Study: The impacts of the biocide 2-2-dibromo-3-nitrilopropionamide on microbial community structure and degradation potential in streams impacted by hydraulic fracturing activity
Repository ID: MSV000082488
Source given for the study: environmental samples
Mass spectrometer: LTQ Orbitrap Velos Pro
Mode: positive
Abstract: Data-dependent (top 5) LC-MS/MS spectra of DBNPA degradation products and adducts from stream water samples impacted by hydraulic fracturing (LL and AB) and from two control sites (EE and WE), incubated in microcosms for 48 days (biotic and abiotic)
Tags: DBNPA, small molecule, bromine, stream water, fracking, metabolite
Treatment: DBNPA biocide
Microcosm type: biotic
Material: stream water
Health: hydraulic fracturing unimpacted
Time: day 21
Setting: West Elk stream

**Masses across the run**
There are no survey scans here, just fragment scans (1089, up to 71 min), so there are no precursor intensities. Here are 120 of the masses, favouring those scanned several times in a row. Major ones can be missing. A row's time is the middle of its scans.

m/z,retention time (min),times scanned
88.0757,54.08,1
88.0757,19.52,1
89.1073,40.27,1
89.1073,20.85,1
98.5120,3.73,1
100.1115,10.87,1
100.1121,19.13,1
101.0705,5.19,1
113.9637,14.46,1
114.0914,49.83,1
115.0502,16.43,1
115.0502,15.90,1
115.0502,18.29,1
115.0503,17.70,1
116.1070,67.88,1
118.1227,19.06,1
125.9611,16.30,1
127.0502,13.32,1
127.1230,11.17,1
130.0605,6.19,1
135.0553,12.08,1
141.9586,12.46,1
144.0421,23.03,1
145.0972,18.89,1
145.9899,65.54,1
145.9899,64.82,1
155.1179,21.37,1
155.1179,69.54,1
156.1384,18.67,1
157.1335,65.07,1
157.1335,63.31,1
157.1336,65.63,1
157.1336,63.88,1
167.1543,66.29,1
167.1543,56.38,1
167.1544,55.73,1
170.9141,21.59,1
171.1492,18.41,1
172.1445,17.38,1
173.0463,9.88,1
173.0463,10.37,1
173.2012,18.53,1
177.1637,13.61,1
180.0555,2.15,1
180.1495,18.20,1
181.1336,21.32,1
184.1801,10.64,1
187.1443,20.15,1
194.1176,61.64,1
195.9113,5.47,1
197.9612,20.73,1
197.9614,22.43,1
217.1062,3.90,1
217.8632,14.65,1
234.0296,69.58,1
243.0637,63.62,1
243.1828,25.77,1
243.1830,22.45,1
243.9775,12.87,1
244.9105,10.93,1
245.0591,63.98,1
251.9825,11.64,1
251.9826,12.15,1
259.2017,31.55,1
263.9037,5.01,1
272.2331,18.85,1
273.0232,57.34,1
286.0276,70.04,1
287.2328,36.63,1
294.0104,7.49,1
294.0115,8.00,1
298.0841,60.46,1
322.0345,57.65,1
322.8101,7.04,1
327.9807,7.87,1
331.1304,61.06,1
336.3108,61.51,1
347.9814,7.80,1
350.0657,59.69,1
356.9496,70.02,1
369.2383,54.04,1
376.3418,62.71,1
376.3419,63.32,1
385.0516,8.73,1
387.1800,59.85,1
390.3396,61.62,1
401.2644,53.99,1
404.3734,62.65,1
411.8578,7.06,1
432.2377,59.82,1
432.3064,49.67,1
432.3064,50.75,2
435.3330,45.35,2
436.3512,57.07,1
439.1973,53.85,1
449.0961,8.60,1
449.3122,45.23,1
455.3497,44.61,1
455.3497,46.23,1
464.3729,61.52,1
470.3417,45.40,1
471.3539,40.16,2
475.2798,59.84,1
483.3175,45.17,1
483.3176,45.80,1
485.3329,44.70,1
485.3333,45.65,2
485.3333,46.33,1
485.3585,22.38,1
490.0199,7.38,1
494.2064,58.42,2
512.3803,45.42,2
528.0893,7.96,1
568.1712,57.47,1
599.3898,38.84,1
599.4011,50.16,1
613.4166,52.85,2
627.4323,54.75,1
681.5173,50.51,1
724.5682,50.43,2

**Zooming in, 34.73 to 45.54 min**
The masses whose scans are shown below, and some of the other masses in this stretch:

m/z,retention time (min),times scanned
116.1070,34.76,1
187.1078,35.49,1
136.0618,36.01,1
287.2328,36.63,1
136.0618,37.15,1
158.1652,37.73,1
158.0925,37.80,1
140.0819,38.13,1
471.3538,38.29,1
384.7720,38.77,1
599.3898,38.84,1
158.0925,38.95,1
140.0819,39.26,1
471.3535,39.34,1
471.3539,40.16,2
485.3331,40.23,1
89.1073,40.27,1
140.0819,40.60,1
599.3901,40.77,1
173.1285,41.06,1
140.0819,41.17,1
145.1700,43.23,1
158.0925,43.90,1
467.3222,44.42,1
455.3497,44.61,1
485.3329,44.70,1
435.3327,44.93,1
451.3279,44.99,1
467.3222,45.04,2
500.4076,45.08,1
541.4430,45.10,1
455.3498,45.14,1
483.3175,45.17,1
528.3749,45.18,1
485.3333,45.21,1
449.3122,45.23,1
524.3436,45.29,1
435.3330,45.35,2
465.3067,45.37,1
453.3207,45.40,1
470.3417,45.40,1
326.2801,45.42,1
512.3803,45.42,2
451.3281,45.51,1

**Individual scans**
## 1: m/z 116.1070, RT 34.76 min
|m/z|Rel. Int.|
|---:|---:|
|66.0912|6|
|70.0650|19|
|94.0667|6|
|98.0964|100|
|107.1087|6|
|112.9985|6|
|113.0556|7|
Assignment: Composition C6H14NO+; not identified further.
Assigned peaks: 98.0964 C6H12N+; 70.0650 C4H8N+

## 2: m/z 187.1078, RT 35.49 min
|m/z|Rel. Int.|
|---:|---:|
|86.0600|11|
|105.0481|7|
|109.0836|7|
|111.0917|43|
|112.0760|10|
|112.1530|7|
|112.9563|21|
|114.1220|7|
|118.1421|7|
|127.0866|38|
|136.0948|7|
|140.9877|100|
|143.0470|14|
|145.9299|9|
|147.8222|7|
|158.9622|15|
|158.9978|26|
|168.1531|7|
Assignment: Ion formula probably C8H15N2O3+. Some main peaks are unassigned, so the spectrum may be mixed.

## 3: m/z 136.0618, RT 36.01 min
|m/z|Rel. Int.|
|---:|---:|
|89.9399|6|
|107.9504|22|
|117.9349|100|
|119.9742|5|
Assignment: Ion formula probably C5H6N5+. Some main peaks are unassigned, so the spectrum may be mixed.

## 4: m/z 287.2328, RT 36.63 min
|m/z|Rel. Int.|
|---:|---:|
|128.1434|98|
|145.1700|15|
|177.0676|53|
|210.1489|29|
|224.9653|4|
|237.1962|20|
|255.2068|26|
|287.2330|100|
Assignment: Mass differences fit CH4O to 255.2068.

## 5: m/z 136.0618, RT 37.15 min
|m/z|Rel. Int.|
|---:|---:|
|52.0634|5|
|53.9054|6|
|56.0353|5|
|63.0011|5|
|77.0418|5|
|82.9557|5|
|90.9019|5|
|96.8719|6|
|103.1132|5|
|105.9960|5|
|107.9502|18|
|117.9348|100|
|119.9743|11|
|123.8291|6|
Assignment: Ion formula probably C5H6N5+. Some main peaks are unassigned, so the spectrum may be mixed.

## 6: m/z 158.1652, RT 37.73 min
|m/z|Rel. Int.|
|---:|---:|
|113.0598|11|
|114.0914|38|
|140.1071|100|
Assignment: Ion formula probably C8H20N3+. This spectrum alone may not be enough to confirm it. Some main peaks are unassigned, so the spectrum may be mixed.

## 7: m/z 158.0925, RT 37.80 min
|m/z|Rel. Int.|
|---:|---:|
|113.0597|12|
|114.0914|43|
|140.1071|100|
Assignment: Ion formula probably C6H12N3O2+. Some main peaks are unassigned, so the spectrum may be mixed.

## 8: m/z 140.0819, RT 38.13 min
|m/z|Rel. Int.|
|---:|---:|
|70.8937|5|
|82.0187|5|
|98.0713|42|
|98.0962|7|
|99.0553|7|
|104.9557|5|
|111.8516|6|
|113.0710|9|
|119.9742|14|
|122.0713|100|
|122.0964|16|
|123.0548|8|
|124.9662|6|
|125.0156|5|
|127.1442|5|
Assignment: Mass differences fit H2O to 122.0713, C2H2O to 98.0713. Candidate ion formulas, none certain: C6H10N3O+, score 0.88. The first would be C6H9N3O as [M+H]+. If C6H10N3O+: peaks explained: 123.0548 C6H7N2O+, 122.0713 C6H8N3+, 113.0710 C5H9N2O+, 99.0553 C4H7N2O+, 98.0713 C4H8N3+.

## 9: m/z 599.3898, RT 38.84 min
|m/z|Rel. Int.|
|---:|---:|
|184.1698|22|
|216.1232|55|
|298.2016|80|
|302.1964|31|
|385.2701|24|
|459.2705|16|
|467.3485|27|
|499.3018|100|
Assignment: Mass differences fit C5H8O4 to 467.3485. Candidate ion formulas, none certain: C31H55N2O9+, score 0.14.

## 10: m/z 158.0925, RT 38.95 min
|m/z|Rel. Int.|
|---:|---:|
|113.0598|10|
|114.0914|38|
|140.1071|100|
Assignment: Ion formula probably C6H12N3O2+. Some main peaks are unassigned, so the spectrum may be mixed.

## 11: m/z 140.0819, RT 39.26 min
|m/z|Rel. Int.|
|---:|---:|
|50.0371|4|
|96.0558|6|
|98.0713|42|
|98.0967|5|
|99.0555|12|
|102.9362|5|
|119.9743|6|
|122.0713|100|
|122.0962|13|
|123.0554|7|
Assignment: C6H10N3O+; most likely C6H9N3O as [M+H]+. No structure assigned. Class: Organonitrogen compounds.
Structure candidates for C6H9N3O [M+H]+, most likely first: N-(1-methylpyrazol-4-yl)acetamide, CC(=O)Nc1cnn(C)c1, p=6%; N-(2-methyl-1H-imidazol-5-yl)acetamide, CC(=O)Nc1cnc(C)[nH]1, p=6%; not listed, p=88%
Assigned peaks: 123.0554 C6H7N2O+; 122.0713 C6H8N3+; 99.0555 C4H7N2O+; 98.0713 C4H8N3+; 96.0558 C4H6N3+

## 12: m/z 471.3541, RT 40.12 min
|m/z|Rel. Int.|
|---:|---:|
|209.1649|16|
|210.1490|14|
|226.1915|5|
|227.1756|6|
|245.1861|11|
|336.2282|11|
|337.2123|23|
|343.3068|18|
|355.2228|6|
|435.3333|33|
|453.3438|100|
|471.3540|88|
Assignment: [M+H]+ of C24H46N4O5; a weak lead is NCCCCCCNC(=O)CCCCC(=O)NCCCCCCNC(=O)CCCCC(=O)O or something close to it. Class: Fatty Acyls.
Structure candidates for C24H46N4O5 [M+H]+, most likely first: NCCCCCCNC(=O)CCCCC(=O)NCCCCCCNC(=O)CCCCC(=O)O, p=44%; not listed, p=56%
Assigned peaks: 471.3540 C24H47N4O5+ precursor; 453.3438 C24H45N4O4+; 435.3333 C24H43N4O3+; 355.2228 C18H31N2O5+; 343.3068 C18H39N4O2+; 336.2282 C20H32O4+•; 245.1861 C12H25N2O3+; 227.1756 C12H23N2O2+; 226.1915 C12H24N3O+; 210.1490 C12H20NO2+; 209.1649 C12H21N2O+

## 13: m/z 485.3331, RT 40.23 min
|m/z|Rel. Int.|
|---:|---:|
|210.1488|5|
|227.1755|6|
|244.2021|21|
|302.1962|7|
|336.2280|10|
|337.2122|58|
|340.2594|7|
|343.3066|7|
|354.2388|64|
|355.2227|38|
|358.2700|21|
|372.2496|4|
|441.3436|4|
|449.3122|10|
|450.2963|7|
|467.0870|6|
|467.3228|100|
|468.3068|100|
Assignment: C24H45N4O6+; most likely C24H44N4O6 as [M+H]+. No structure assigned.
Assigned peaks: 468.3068 C24H42N3O6+; 467.3228 C24H43N4O5+; 450.2963 C24H40N3O5+; 449.3122 C24H41N4O4+; 441.3436 C23H45N4O4+; 372.2496 C18H34N3O5+; 358.2700 C18H36N3O4+; 355.2227 C18H31N2O5+; 354.2388 C18H32N3O4+; 343.3066 C18H39N4O2+; 340.2594 C18H34N3O3+; 337.2122 C18H29N2O4+; 336.2280 C18H30N3O3+; 302.1962 C15H28NO5+; 244.2021 C12H26N3O2+; 227.1755 C12H23N2O2+; 210.1488 C12H20NO2+

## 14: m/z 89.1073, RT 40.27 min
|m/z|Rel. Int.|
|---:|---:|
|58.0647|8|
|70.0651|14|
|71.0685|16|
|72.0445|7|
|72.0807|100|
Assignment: [M+H]+ of C4H12N2; a weak lead is Putrescine, NCCCCN or something close to it. Class: Organonitrogen compounds.
Structure candidates for C4H12N2 [M+H]+, most likely first: Putrescine, NCCCCN, p=44%; not listed, p=56%
Assigned peaks: 72.0807 C4H10N+; 58.0647 C3H8N+

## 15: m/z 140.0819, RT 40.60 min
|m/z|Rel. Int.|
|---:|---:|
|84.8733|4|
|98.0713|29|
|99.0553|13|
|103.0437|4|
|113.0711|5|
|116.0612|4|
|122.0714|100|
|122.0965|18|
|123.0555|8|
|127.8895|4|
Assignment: Mass differences fit H2O to 122.0714, C2H2O to 98.0713. Candidate ion formulas, none certain: C6H10N3O+, score 0.89. The first would be C6H9N3O as [M+H]+. If C6H10N3O+: assigned ions: 123.0555 C6H7N2O+, 122.0714 C6H8N3+, 113.0711 C5H9N2O+, 99.0553 C4H7N2O+, 98.0713 C4H8N3+.

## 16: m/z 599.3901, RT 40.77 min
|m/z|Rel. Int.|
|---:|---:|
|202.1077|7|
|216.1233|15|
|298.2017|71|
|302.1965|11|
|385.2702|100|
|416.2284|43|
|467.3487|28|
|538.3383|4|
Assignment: Mass differences fit C5H8O4 to 467.3487. Candidate ion formulas, none certain: C31H55N2O9+, score 0.12.

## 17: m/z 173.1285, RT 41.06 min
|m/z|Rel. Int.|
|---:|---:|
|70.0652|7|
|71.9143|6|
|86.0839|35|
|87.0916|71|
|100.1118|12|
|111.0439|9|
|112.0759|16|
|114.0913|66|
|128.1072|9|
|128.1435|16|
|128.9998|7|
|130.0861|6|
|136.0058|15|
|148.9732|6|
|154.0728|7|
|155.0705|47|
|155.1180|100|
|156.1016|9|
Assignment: C8H17N2O2+; most likely C8H16N2O2 as [M+H]+. No structure assigned.
Assigned peaks: 156.1016 C8H14NO2+; 155.1180 C8H15N2O+; 130.0861 C6H12NO2+; 128.1072 C7H14NO+; 114.0913 C6H12NO+; 112.0759 C6H10NO+; 100.1118 C6H14N+; 87.0916 C4H11N2+; 70.0652 C4H8N+

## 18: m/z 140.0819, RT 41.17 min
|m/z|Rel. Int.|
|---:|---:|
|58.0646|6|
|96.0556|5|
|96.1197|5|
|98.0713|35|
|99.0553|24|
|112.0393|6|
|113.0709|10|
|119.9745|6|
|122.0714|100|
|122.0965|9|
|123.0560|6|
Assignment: C6H10N3O+; most likely C6H9N3O as [M+H]+. No structure assigned. Class: Organonitrogen compounds.
Assigned peaks: 123.0560 C6H7N2O+; 122.0714 C6H8N3+; 113.0709 C5H9N2O+; 99.0553 C4H7N2O+; 98.0713 C4H8N3+; 96.0556 C4H6N3+; 58.0646 C3H8N+

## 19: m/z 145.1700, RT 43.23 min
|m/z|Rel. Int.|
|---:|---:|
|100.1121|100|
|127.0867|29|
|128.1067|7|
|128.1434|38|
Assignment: Ion formula probably C8H21N2+. This spectrum alone may not be enough to confirm it.
Assigned peaks: 128.1434 C8H18N+; 100.1121 C6H14N+

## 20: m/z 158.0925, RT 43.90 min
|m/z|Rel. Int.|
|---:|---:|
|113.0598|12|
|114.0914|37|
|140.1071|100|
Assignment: Ion formula probably C6H12N3O2+. Some main peaks are unassigned, so the spectrum may be mixed.

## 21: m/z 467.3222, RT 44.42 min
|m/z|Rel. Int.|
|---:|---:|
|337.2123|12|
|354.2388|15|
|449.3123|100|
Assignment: Composition C24H43N4O5+; not identified further.
Assigned peaks: 449.3123 C24H41N4O4+; 354.2388 C18H32N3O4+; 337.2123 C18H29N2O4+

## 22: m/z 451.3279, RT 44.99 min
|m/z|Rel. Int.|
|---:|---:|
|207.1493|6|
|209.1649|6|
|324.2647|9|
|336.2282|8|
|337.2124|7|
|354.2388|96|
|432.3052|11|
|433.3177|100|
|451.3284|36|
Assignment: Ion formula probably C24H43N4O4+.
Structure candidates for C24H42N4O4 [M+H]+, most likely first: O=C1CCCCC(=O)NCCCCCCNC(=O)CCCCC(=O)NCCCCC=CN1 (in silico), p=12%; not listed, p=88%
Assigned peaks: 451.3284 C24H43N4O4+ precursor; 433.3177 C24H41N4O3+; 354.2388 C18H32N3O4+; 337.2124 C18H29N2O4+; 336.2282 C18H30N3O3+; 324.2647 C18H34N3O2+; 209.1649 C12H21N2O+; 207.1493 C12H19N2O+

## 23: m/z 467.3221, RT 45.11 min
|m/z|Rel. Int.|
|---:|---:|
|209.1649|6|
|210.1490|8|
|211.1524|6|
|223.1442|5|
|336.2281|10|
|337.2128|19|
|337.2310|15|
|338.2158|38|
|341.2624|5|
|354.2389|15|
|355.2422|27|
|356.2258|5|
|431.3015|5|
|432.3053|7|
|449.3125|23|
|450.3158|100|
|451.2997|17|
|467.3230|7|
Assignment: Composition C24H43N4O5+; not identified further. This scan alone may not settle the call.

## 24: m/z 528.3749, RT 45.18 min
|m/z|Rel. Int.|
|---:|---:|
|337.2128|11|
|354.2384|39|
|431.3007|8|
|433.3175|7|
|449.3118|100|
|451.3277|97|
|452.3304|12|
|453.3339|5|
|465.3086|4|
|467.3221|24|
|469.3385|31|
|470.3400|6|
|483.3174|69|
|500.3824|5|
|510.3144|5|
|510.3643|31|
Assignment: Mass differences fit H2O to 510.3643, C2H7N to 483.3174.

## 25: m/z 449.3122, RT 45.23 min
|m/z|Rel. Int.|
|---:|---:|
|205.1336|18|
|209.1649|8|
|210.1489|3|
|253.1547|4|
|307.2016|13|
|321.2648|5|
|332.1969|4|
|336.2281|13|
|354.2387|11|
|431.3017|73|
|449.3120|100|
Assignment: Ion formula probably C24H41N4O4+.
Assigned peaks: 449.3120 C24H41N4O4+ precursor; 431.3017 C24H39N4O3+; 354.2387 C18H32N3O4+; 336.2281 C18H30N3O3+; 332.1969 C18H26N3O3+; 321.2648 C18H33N4O+; 307.2016 C17H27N2O3+; 253.1547 C13H21N2O3+; 210.1489 C12H20NO2+; 209.1649 C12H21N2O+; 205.1336 C12H17N2O+

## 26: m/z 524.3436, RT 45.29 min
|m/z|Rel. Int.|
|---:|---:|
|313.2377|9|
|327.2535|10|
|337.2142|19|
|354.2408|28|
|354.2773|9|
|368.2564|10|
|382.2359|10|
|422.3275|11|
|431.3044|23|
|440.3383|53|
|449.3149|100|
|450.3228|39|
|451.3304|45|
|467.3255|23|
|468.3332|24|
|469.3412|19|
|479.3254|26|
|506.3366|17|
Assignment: Unassigned.

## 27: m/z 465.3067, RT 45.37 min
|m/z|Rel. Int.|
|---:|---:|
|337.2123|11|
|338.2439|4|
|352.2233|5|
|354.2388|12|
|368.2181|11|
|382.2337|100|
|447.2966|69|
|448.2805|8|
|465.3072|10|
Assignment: C24H41N4O5+; most likely C24H40N4O5 as [M+H]+. No structure assigned.
Assigned peaks: 465.3072 C24H41N4O5+ precursor; 448.2805 C24H38N3O5+; 447.2966 C24H39N4O4+; 382.2337 C19H32N3O5+; 368.2181 C18H30N3O5+; 354.2388 C18H32N3O4+; 352.2233 C18H30N3O4+; 338.2439 C18H32N3O3+; 337.2123 C18H29N2O4+

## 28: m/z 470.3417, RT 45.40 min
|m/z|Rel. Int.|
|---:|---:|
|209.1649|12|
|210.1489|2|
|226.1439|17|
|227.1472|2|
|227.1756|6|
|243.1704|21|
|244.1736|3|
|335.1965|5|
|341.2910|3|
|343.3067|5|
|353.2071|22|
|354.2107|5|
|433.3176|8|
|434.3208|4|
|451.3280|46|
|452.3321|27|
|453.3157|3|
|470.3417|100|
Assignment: Mass differences fit H2O to 452.3321.

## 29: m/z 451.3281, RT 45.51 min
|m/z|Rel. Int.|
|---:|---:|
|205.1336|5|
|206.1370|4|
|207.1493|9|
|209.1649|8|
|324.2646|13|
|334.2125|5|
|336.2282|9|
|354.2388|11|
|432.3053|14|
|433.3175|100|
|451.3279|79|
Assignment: C24H43N4O4+; most likely C24H42N4O4 as [M+H]+. No structure assigned.
Structure candidates for C24H42N4O4 [M+H]+, most likely first: O=C1CCCCC(=O)NCCCCCCNC(=O)CCCCC(=O)NCCCCC=CN1 (in silico), p=14%; not listed, p=86%
Assigned peaks: 451.3279 C24H43N4O4+ precursor; 433.3175 C24H41N4O3+; 354.2388 C18H32N3O4+; 336.2282 C18H30N3O3+; 334.2125 C18H28N3O3+; 324.2646 C18H34N3O2+; 209.1649 C12H21N2O+; 207.1493 C12H19N2O+; 205.1336 C12H17N2O+

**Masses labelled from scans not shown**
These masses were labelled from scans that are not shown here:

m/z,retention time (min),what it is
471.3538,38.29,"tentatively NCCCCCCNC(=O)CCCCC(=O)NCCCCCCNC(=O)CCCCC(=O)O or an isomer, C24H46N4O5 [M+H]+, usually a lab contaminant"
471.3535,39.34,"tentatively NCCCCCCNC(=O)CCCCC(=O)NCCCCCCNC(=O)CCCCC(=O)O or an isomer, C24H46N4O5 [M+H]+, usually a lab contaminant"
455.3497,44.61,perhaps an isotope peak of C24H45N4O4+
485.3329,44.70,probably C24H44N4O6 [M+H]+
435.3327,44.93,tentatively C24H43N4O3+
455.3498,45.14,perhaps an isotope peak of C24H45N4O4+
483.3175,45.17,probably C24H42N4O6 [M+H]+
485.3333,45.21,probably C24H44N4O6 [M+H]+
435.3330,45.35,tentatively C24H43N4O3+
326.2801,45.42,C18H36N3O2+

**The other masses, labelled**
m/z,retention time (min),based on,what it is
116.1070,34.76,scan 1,C6H14NO+
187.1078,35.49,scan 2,tentatively C8H15N2O3+ (the spectrum may be mixed)
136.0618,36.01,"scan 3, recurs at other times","tentatively C5H6N5+ (the spectrum may be mixed) (perhaps background, or a peak's tail)"
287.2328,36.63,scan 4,not assigned
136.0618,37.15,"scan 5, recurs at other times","tentatively C5H6N5+ (the spectrum may be mixed) (perhaps background, or a peak's tail)"
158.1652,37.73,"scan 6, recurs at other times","tentatively C8H20N3+ (the spectrum may be mixed) (perhaps background, or a peak's tail)"
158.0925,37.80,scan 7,tentatively C6H12N3O2+ (the spectrum may be mixed)
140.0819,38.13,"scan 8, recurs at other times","not assigned (perhaps background, or a peak's tail)"
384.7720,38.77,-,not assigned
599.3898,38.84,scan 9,not assigned
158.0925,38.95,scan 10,tentatively C6H12N3O2+ (the spectrum may be mixed)
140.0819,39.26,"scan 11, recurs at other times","probably C6H9N3O [M+H]+ (perhaps background, or a peak's tail)"
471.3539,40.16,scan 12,"tentatively NCCCCCCNC(=O)CCCCC(=O)NCCCCCCNC(=O)CCCCC(=O)O or an isomer, C24H46N4O5 [M+H]+, usually a lab contaminant"
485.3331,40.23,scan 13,probably C24H44N4O6 [M+H]+
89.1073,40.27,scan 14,"tentatively Putrescine or an isomer, C4H12N2 [M+H]+"
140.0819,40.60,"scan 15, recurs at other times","not assigned (perhaps background, or a peak's tail)"
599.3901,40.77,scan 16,not assigned
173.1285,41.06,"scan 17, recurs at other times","probably C8H16N2O2 [M+H]+ (perhaps background, or a peak's tail)"
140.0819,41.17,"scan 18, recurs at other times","probably C6H9N3O [M+H]+ (perhaps background, or a peak's tail)"
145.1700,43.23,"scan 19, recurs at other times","tentatively C8H21N2+ (perhaps background, or a peak's tail)"
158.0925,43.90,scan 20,tentatively C6H12N3O2+ (the spectrum may be mixed)
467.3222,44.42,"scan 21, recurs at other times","C24H43N4O5+ (perhaps background, or a peak's tail)"
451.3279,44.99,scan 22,tentatively C24H43N4O4+
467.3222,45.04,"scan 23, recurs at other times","probably C24H43N4O5+ (perhaps background, or a peak's tail)"
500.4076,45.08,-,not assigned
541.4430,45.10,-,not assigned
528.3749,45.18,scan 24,not assigned
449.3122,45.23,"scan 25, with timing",probably [M+H-2H2O]+ of the molecule that gives 485.3333 (C24H44N4O6)
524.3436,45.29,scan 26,not assigned
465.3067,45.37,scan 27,probably C24H40N4O5 [M+H]+
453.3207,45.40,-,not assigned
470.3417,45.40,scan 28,not assigned
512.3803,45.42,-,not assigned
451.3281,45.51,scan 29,probably C24H42N4O4 [M+H]+

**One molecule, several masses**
- At 45.21 min, 2 masses probably come from one molecule, C24H44N4O6: 485.3333 [M+H]+ and 449.3122 [M+H-2H2O]+.